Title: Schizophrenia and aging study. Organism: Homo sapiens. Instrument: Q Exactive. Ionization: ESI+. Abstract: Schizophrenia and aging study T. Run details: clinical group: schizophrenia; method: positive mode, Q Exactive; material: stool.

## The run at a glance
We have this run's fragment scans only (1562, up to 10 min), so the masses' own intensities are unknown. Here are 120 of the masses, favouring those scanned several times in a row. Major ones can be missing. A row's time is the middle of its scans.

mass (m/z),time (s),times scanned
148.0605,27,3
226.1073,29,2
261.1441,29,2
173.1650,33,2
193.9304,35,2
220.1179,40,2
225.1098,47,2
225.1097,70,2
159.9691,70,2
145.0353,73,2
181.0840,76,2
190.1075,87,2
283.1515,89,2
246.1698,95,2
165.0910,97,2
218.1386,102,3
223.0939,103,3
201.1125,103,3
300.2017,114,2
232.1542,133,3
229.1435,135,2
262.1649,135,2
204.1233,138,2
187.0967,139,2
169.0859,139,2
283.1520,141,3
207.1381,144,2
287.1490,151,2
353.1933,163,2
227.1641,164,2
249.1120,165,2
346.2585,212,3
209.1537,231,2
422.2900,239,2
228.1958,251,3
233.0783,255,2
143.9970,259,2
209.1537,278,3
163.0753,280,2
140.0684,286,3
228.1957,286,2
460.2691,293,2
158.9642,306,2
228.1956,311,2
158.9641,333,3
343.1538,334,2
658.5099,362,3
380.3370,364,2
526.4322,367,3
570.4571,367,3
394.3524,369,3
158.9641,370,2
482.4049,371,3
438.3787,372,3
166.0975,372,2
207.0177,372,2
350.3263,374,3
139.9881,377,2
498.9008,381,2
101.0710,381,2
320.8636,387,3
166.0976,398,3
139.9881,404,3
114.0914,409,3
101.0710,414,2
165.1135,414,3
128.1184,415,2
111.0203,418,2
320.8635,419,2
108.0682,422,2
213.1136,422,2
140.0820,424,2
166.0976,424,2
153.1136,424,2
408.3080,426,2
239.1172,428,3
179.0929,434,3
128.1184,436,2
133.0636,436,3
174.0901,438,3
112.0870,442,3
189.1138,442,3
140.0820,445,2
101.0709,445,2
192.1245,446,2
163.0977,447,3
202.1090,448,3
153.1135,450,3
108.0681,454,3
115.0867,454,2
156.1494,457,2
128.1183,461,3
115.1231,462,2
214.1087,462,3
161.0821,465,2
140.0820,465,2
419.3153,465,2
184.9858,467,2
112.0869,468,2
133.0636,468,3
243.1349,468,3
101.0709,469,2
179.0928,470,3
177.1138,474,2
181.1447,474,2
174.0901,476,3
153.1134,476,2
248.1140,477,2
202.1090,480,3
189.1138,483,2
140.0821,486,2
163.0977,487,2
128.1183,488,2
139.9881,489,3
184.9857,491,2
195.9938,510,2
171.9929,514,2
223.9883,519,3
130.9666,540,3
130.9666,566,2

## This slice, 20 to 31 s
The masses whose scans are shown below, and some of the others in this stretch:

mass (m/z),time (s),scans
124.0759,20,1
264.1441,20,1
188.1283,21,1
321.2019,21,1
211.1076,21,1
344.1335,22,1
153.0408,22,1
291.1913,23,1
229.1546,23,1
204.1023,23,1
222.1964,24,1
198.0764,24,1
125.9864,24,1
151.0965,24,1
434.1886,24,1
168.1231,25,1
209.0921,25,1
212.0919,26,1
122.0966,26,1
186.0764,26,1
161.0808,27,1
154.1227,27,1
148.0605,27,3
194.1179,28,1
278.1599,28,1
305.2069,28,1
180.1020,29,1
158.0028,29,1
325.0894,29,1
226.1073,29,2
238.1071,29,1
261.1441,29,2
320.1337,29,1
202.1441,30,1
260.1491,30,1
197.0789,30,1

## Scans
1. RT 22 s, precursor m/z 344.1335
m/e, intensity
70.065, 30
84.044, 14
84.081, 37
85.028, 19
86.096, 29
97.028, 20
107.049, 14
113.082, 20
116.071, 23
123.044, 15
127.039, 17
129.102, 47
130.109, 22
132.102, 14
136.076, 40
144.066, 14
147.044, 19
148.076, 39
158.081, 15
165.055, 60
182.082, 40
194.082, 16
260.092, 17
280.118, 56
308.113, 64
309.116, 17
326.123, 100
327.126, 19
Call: [M+H]+ of C15H21NO8; probably N-Fructosyl tyrosine, O=C(O)C(Cc1ccc(O)cc1)NCC1(O)OC(CO)C(O)C1O or a near isomer. (p = 0.83).
Annotated peaks: 326.123 C15H20NO7+ (loss of H2O); 308.113 C15H18NO6+ (loss of 2 H2O); 280.118 C14H18NO5+ (loss of CH2O2 + H2O); 260.092 C14H14NO4+; 194.082 C10H12NO3+; 182.082 C9H12NO3+; 165.055 C9H9O3+; 158.081 C7H12NO3+; 148.076 C9H10NO+; 147.044 C9H7O2+; 144.066 C6H10NO3+; 136.076 C8H10NO+; 132.102 C6H14NO2+; 127.039 C6H7O3+; 123.044 C7H7O2+; 116.071 C5H10NO2+; 107.049 C7H7O+; 97.028 C5H5O2+; 86.096 C5H12N+; 85.028 C4H5O2+; 84.081 C5H10N+; 84.044 C4H6NO+; 70.065 C4H8N+
Candidates for C15H21NO8 [M+H]+, with the chance of each: 0.32 N-Fructosyl tyrosine, O=C(O)C(Cc1ccc(O)cc1)NCC1(O)OC(CO)C(O)C1O; 0.21 N-(1-deoxy-fructopyranos-1-yl)-tyrosine betaine, O=C(O)C(Cc1ccc(O)cc1)NCC1(O)OCC(O)C(O)C1O; 0.06 O=C(O)C(Cc1ccc(O)cc1)NCC(=O)C(O)C(O)C(O)CO; 0.41 other

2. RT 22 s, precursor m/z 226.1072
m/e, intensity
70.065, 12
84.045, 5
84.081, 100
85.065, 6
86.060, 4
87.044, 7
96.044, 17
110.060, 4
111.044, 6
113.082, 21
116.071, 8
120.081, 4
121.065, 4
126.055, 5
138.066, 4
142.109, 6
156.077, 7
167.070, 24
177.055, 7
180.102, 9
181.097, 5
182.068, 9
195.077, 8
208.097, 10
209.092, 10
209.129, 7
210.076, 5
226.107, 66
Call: Likely formula C11H15NO4 ([M+H]+, ion C11H16NO4+). (p = 0.71).
Annotated peaks: 226.107 C11H16NO4+ precursor; 210.076 C10H12NO4+ (loss of CH4); 208.097 C11H14NO3+ (loss of H2O); 180.102 C10H14NO2+ (loss of CH2O2); 177.055 C10H9O3+; 167.070 C9H11O3+ (loss of C2H5NO); 126.055 C6H8NO2+; 121.065 C8H9O+; 120.081 C8H10N+; 116.071 C5H10NO2+; 111.044 C6H7O2+; 110.060 C6H8NO+; 96.044 C5H6NO+; 87.044 C4H7O2+; 86.060 C4H8NO+; 85.065 C5H9O+; 84.081 C5H10N+; 84.045 C4H6NO+; 70.065 C4H8N+

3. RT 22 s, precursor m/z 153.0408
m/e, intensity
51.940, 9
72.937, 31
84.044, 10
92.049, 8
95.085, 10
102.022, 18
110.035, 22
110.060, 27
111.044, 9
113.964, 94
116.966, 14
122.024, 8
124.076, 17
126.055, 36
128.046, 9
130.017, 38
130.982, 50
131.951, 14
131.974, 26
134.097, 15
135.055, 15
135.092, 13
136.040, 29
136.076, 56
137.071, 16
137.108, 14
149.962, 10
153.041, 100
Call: Likely formula C5H4N4O2 ([M+H]+, ion C5H5N4O2+).

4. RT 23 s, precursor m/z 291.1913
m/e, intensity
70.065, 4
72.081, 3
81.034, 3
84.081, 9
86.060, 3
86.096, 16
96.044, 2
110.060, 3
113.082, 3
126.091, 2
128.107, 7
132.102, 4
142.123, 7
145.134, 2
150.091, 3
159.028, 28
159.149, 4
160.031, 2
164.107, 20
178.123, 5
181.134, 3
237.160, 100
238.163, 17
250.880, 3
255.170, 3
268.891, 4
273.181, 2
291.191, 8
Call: Ion formula probably C13H27N2O5+. (p = 0.51).
Annotated peaks: 291.191 C13H27N2O5+ precursor; 237.160 C13H21N2O2+ (loss of 3 H2O); 178.123 C11H16NO+; 164.107 C10H14NO+; 142.123 C8H16NO+; 132.102 C6H14NO2+; 128.107 C7H14NO+; 86.096 C5H12N+; 84.081 C5H10N+; 70.065 C4H8N+
Candidates for C13H26N2O5 [M+H]+, with the chance of each: 0.13 CCC(=O)NCCCCCNCC(=O)C(O)C(O)CO (in silico); 0.87 other

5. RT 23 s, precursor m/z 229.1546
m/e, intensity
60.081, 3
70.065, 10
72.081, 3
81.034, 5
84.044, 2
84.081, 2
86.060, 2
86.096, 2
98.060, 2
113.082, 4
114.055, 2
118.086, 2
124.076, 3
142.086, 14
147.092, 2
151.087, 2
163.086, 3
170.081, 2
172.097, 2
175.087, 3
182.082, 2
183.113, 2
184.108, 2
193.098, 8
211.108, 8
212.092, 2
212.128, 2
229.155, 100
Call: The ion is C11H21N2O3+. A better scan would help confirm this. (p = 0.97).
Annotated peaks: 229.155 C11H21N2O3+ precursor; 212.128 C11H18NO3+ (loss of NH3); 183.113 C9H15N2O2+ (loss of C2H6O); 172.097 C8H14NO3+ (loss of C3H7N); 170.081 C8H12NO3+ (loss of C3H9N); 163.086 C9H11N2O+; 151.087 C8H11N2O+; 147.092 C9H11N2+; 142.086 C7H12NO2+ (loss of C4H9NO); 124.076 C7H10NO+; 118.086 C5H12NO2+; 114.055 C5H8NO2+; 98.060 C5H8NO+; 86.096 C5H12N+; 86.060 C4H8NO+; 84.081 C5H10N+; 84.044 C4H6NO+; 81.034 C5H5O+; 72.081 C4H10N+; 70.065 C4H8N+; 60.081 C3H10N+

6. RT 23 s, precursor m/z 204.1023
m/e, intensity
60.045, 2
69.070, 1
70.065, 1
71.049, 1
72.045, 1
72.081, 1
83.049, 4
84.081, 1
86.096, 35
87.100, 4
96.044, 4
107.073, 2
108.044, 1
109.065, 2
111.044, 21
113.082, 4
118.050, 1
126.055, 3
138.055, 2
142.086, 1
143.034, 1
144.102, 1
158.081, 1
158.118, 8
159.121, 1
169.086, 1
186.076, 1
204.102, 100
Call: Ion formula probably C12H14NO2+.

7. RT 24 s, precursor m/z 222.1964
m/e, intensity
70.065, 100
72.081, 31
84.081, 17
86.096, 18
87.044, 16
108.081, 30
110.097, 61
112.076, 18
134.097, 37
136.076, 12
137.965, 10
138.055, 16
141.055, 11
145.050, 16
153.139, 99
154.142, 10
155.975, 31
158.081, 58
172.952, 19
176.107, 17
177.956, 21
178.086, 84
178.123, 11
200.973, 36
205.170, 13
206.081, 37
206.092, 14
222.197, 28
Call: Ion formula probably C13H24N3+. The call may need more than this one scan.

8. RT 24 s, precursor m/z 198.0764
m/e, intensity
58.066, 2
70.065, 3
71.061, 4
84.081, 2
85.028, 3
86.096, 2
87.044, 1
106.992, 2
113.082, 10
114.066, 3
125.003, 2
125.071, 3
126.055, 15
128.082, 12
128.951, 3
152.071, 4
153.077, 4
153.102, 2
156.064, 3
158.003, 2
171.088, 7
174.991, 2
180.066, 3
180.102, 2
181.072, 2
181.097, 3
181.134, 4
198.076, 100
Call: Ion formula probably C9H12NO4+. A better scan would help confirm this.

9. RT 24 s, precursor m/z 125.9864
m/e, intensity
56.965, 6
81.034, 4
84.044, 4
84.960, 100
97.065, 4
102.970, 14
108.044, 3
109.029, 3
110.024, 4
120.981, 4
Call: Reads as calcium adduct ion (CaC3H4NO2+). (p = 0.65)

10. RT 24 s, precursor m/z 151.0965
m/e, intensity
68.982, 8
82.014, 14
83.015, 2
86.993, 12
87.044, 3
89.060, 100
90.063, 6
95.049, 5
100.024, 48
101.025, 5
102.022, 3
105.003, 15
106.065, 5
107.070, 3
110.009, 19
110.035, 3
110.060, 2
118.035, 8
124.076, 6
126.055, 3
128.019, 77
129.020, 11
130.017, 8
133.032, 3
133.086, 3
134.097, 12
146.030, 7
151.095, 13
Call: [M+H]+ of C6H14O4; a weak lead is Triethylene glycol, OCCOCCOCCO or something close to it. Some main peaks are unassigned, so the spectrum may be mixed.

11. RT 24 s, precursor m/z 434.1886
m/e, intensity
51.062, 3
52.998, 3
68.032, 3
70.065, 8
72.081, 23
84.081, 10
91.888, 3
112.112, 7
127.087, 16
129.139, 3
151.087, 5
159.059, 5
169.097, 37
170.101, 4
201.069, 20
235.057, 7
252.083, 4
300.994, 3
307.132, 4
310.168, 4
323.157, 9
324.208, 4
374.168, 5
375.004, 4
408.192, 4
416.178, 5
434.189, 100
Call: Ion formula probably C17H32N5O4S2+. (p = 0.64).
Annotated peaks: 434.189 C17H32N5O4S2+ precursor; 416.178 C17H30N5O3S2+ (loss of H2O); 374.168 C15H28N5O2S2+ (loss of C2H4O2); 323.157 C12H27N4O2S2+; 252.083 C8H18N3O2S2+; 169.097 C8H13N2O2+; 159.059 C6H11N2OS+; 151.087 C8H11N2O+; 129.139 C7H17N2+; 127.087 C6H11N2O+; 112.112 C7H14N+; 84.081 C5H10N+; 72.081 C4H10N+; 70.065 C4H8N+

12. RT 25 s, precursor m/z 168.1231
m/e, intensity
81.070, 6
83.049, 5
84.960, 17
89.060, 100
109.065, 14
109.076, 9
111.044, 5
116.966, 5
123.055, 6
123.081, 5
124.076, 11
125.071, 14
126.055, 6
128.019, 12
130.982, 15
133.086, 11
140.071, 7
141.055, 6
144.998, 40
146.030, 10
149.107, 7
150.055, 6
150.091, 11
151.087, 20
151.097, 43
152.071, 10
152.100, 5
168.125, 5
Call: Comes out with scan 10, and together they fit one molecule, C6H14O4, as [M+H]+ there and [M+NH4]+ here. [M+NH4]+ of C6H14O4; best candidate, uncertain: Triethylene glycol, OCCOCCOCCO.

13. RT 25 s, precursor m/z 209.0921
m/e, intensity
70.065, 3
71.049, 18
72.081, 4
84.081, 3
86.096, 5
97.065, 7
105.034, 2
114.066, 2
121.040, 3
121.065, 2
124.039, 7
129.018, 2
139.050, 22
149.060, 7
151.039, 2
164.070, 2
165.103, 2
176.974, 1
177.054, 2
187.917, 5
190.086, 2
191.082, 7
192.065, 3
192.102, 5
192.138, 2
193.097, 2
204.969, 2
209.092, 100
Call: [M+H]+ of C10H12N2O3; a weak lead is 2-(butanoylamino)pyridine-3-carboxylic acid, CCCC(=O)Nc1ncccc1C(=O)O or something close to it. (p = 0.50).
Annotated peaks: 209.092 C10H13N2O3+ precursor; 192.065 C10H10NO3+ (loss of NH3); 191.082 C10H11N2O2+ (loss of H2O); 165.103 C9H13N2O+ (loss of CO2); 164.070 C9H10NO2+ (loss of CH3NO); 151.039 C8H7O3+ (loss of C2H6N2); 149.060 C9H9O2+ (loss of CH4N2O); 139.050 C6H7N2O2+ (loss of C4H6O); 124.039 C6H6NO2+ (loss of C4H7NO); 121.065 C8H9O+ (loss of C2H4N2O2); 121.040 C6H5N2O+ (loss of C4H8O2); 105.034 C7H5O+; 97.065 C6H9O+; 84.081 C5H10N+; 72.081 C4H10N+; 71.049 C4H7O+; 70.065 C4H8N+
Candidates for C10H12N2O3 [M+H]+, with the chance of each: 0.35 2-(butanoylamino)pyridine-3-carboxylic acid, CCCC(=O)Nc1ncccc1C(=O)O; 0.03 O=C(C=Cc1c[nH]cn1)OCC=CCO (in silico); 0.62 other

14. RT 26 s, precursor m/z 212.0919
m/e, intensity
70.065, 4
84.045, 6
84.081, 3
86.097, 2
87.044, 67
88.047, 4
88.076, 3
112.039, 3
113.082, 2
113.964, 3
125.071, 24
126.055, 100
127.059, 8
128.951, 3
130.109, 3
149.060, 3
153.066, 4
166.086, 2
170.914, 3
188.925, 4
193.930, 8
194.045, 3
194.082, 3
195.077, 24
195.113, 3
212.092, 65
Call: Likely formula C10H13NO4 ([M+H]+, ion C10H14NO4+). (p = 0.89).
Annotated peaks: 212.092 C10H14NO4+ precursor; 126.055 C6H8NO2+ (loss of C4H6O2); 87.044 C4H7O2+; 84.045 C4H6NO+

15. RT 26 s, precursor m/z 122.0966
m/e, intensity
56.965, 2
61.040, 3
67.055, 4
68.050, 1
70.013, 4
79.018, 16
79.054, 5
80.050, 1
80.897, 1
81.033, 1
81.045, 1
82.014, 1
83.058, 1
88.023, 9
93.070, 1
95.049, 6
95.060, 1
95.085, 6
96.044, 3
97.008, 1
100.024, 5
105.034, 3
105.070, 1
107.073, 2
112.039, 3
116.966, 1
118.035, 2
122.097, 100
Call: The ion is C8H12N+. A better scan would help confirm this.

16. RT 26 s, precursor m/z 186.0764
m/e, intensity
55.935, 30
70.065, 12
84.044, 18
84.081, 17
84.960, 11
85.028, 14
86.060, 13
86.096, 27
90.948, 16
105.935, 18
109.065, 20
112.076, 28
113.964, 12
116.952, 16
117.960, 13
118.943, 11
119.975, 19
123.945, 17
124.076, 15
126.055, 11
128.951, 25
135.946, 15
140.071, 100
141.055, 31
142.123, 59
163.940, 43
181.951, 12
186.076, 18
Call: Ion formula probably C8H12NO4+.

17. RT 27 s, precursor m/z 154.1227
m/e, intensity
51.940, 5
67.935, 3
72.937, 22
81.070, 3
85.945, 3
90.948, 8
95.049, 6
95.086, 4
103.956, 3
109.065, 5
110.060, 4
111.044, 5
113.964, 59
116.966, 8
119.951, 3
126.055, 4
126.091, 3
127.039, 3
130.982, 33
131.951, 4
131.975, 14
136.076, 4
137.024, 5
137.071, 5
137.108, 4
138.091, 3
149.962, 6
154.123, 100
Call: Reads as inorganic or metal-containing ion. A better scan would help confirm this. (p = 0.78)

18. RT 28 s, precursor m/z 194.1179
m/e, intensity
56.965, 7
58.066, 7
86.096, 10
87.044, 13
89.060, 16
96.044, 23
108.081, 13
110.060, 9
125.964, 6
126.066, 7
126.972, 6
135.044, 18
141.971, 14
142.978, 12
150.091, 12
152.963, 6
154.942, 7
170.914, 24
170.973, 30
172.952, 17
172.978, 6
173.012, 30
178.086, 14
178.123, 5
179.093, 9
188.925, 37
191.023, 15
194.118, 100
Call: Ion formula probably C11H16NO2+. A better scan would help confirm this.

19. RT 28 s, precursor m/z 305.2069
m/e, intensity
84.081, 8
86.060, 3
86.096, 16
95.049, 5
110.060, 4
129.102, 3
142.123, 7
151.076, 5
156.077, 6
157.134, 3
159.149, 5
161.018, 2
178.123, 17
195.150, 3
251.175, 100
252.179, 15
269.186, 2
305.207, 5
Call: Ion formula probably C14H29N2O5+. (p = 0.68).
Annotated peaks: 305.207 C14H29N2O5+ precursor; 251.175 C14H23N2O2+ (loss of 3 H2O); 178.123 C11H16NO+; 159.149 C8H19N2O+; 151.076 C9H11O2+; 142.123 C8H16NO+; 95.049 C6H7O+; 86.096 C5H12N+; 84.081 C5H10N+

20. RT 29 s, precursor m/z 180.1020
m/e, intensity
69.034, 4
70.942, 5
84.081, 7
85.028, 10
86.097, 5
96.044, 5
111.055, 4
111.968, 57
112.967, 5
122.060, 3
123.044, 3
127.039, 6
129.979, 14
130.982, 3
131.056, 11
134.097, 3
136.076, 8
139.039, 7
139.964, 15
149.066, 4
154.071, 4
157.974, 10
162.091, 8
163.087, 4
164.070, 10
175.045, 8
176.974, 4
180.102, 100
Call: Ion formula probably C10H14NO2+.

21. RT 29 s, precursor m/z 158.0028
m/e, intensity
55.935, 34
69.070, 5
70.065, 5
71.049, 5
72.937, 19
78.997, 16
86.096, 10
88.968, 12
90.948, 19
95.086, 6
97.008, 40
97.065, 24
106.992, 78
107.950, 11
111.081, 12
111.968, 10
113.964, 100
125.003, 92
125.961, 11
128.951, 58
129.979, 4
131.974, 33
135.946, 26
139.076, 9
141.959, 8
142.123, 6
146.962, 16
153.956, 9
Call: Reads as inorganic or metal-containing ion. (p = 0.80)

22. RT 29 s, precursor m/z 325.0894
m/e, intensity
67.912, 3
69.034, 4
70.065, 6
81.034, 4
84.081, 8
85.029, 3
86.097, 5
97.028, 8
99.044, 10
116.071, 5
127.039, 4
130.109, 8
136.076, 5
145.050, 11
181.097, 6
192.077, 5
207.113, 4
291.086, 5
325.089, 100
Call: Ion formula probably C11H21N2O5S2+. A better scan would help confirm this. (p = 0.53).
Annotated peaks: 325.089 C11H21N2O5S2+ precursor; 207.113 C11H15N2O2+; 181.097 C9H13N2O2+; 145.050 C6H9O4+; 136.076 C8H10NO+; 127.039 C6H7O3+; 116.071 C5H10NO2+; 99.044 C5H7O2+; 97.028 C5H5O2+; 86.097 C5H12N+; 85.029 C4H5O2+; 84.081 C5H10N+; 81.034 C5H5O+; 70.065 C4H8N+; 69.034 C4H5O+

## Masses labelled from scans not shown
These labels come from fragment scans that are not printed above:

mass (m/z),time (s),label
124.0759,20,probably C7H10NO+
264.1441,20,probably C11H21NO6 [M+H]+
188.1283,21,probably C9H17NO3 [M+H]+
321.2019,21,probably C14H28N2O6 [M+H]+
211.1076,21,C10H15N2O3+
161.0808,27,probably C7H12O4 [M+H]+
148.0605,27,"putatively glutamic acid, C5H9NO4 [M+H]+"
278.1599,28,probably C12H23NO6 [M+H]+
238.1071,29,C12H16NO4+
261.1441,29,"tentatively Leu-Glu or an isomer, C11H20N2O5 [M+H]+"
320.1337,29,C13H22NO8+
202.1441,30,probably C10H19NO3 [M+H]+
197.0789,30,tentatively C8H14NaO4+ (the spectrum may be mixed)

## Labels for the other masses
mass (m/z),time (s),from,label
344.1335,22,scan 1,"likely N-Fructosyl tyrosine or an isomer, C15H21NO8 [M+H]+"
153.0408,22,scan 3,probably C5H4N4O2 [M+H]+
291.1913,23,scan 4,tentatively C13H27N2O5+
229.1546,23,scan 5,probably C11H21N2O3+
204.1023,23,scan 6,tentatively C12H14NO2+
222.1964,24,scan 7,tentatively C13H24N3+
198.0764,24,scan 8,tentatively C9H12NO4+
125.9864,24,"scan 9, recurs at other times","probably a calcium adduct ion (perhaps background, or a peak's tail)"
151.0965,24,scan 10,"tentatively Triethylene glycol or an isomer, C6H14O4 [M+H]+ (the spectrum may be mixed), usually a lab contaminant"
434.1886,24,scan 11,tentatively C17H32N5O4S2+
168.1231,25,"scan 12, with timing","probably [M+NH4]+ of the molecule that gives 151.0965 (tentatively Triethylene glycol or an isomer), usually a lab contaminant"
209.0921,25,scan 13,"tentatively 2-(butanoylamino)pyridine-3-carboxylic acid or an isomer, C10H12N2O3 [M+H]+"
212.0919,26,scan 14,probably C10H13NO4 [M+H]+
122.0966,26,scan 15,probably C8H12N+
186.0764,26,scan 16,tentatively C8H12NO4+
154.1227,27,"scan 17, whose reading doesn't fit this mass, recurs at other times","unassigned (perhaps background, or a peak's tail)"
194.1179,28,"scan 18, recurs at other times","tentatively C11H16NO2+ (perhaps background, or a peak's tail)"
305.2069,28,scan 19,tentatively C14H29N2O5+
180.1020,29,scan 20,tentatively C10H14NO2+
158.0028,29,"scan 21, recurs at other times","probably an inorganic or metal-containing ion (perhaps background, or a peak's tail)"
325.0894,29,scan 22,tentatively C11H21N2O5S2+
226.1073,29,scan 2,probably C11H15NO4 [M+H]+
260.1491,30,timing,probably [M+H-H2O]+ of the molecule that gives 278.1599 (C12H23NO6)

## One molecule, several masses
- At 24 s, 2 masses probably come from one molecule, tentatively Triethylene glycol or an isomer (C6H14O4), usually a lab contaminant: 151.0965 [M+H]+ and 168.1231 [M+NH4]+.
- At 28 s, 2 masses probably come from one molecule, C12H23NO6: 278.1599 [M+H]+ and 260.1491 [M+H-H2O]+.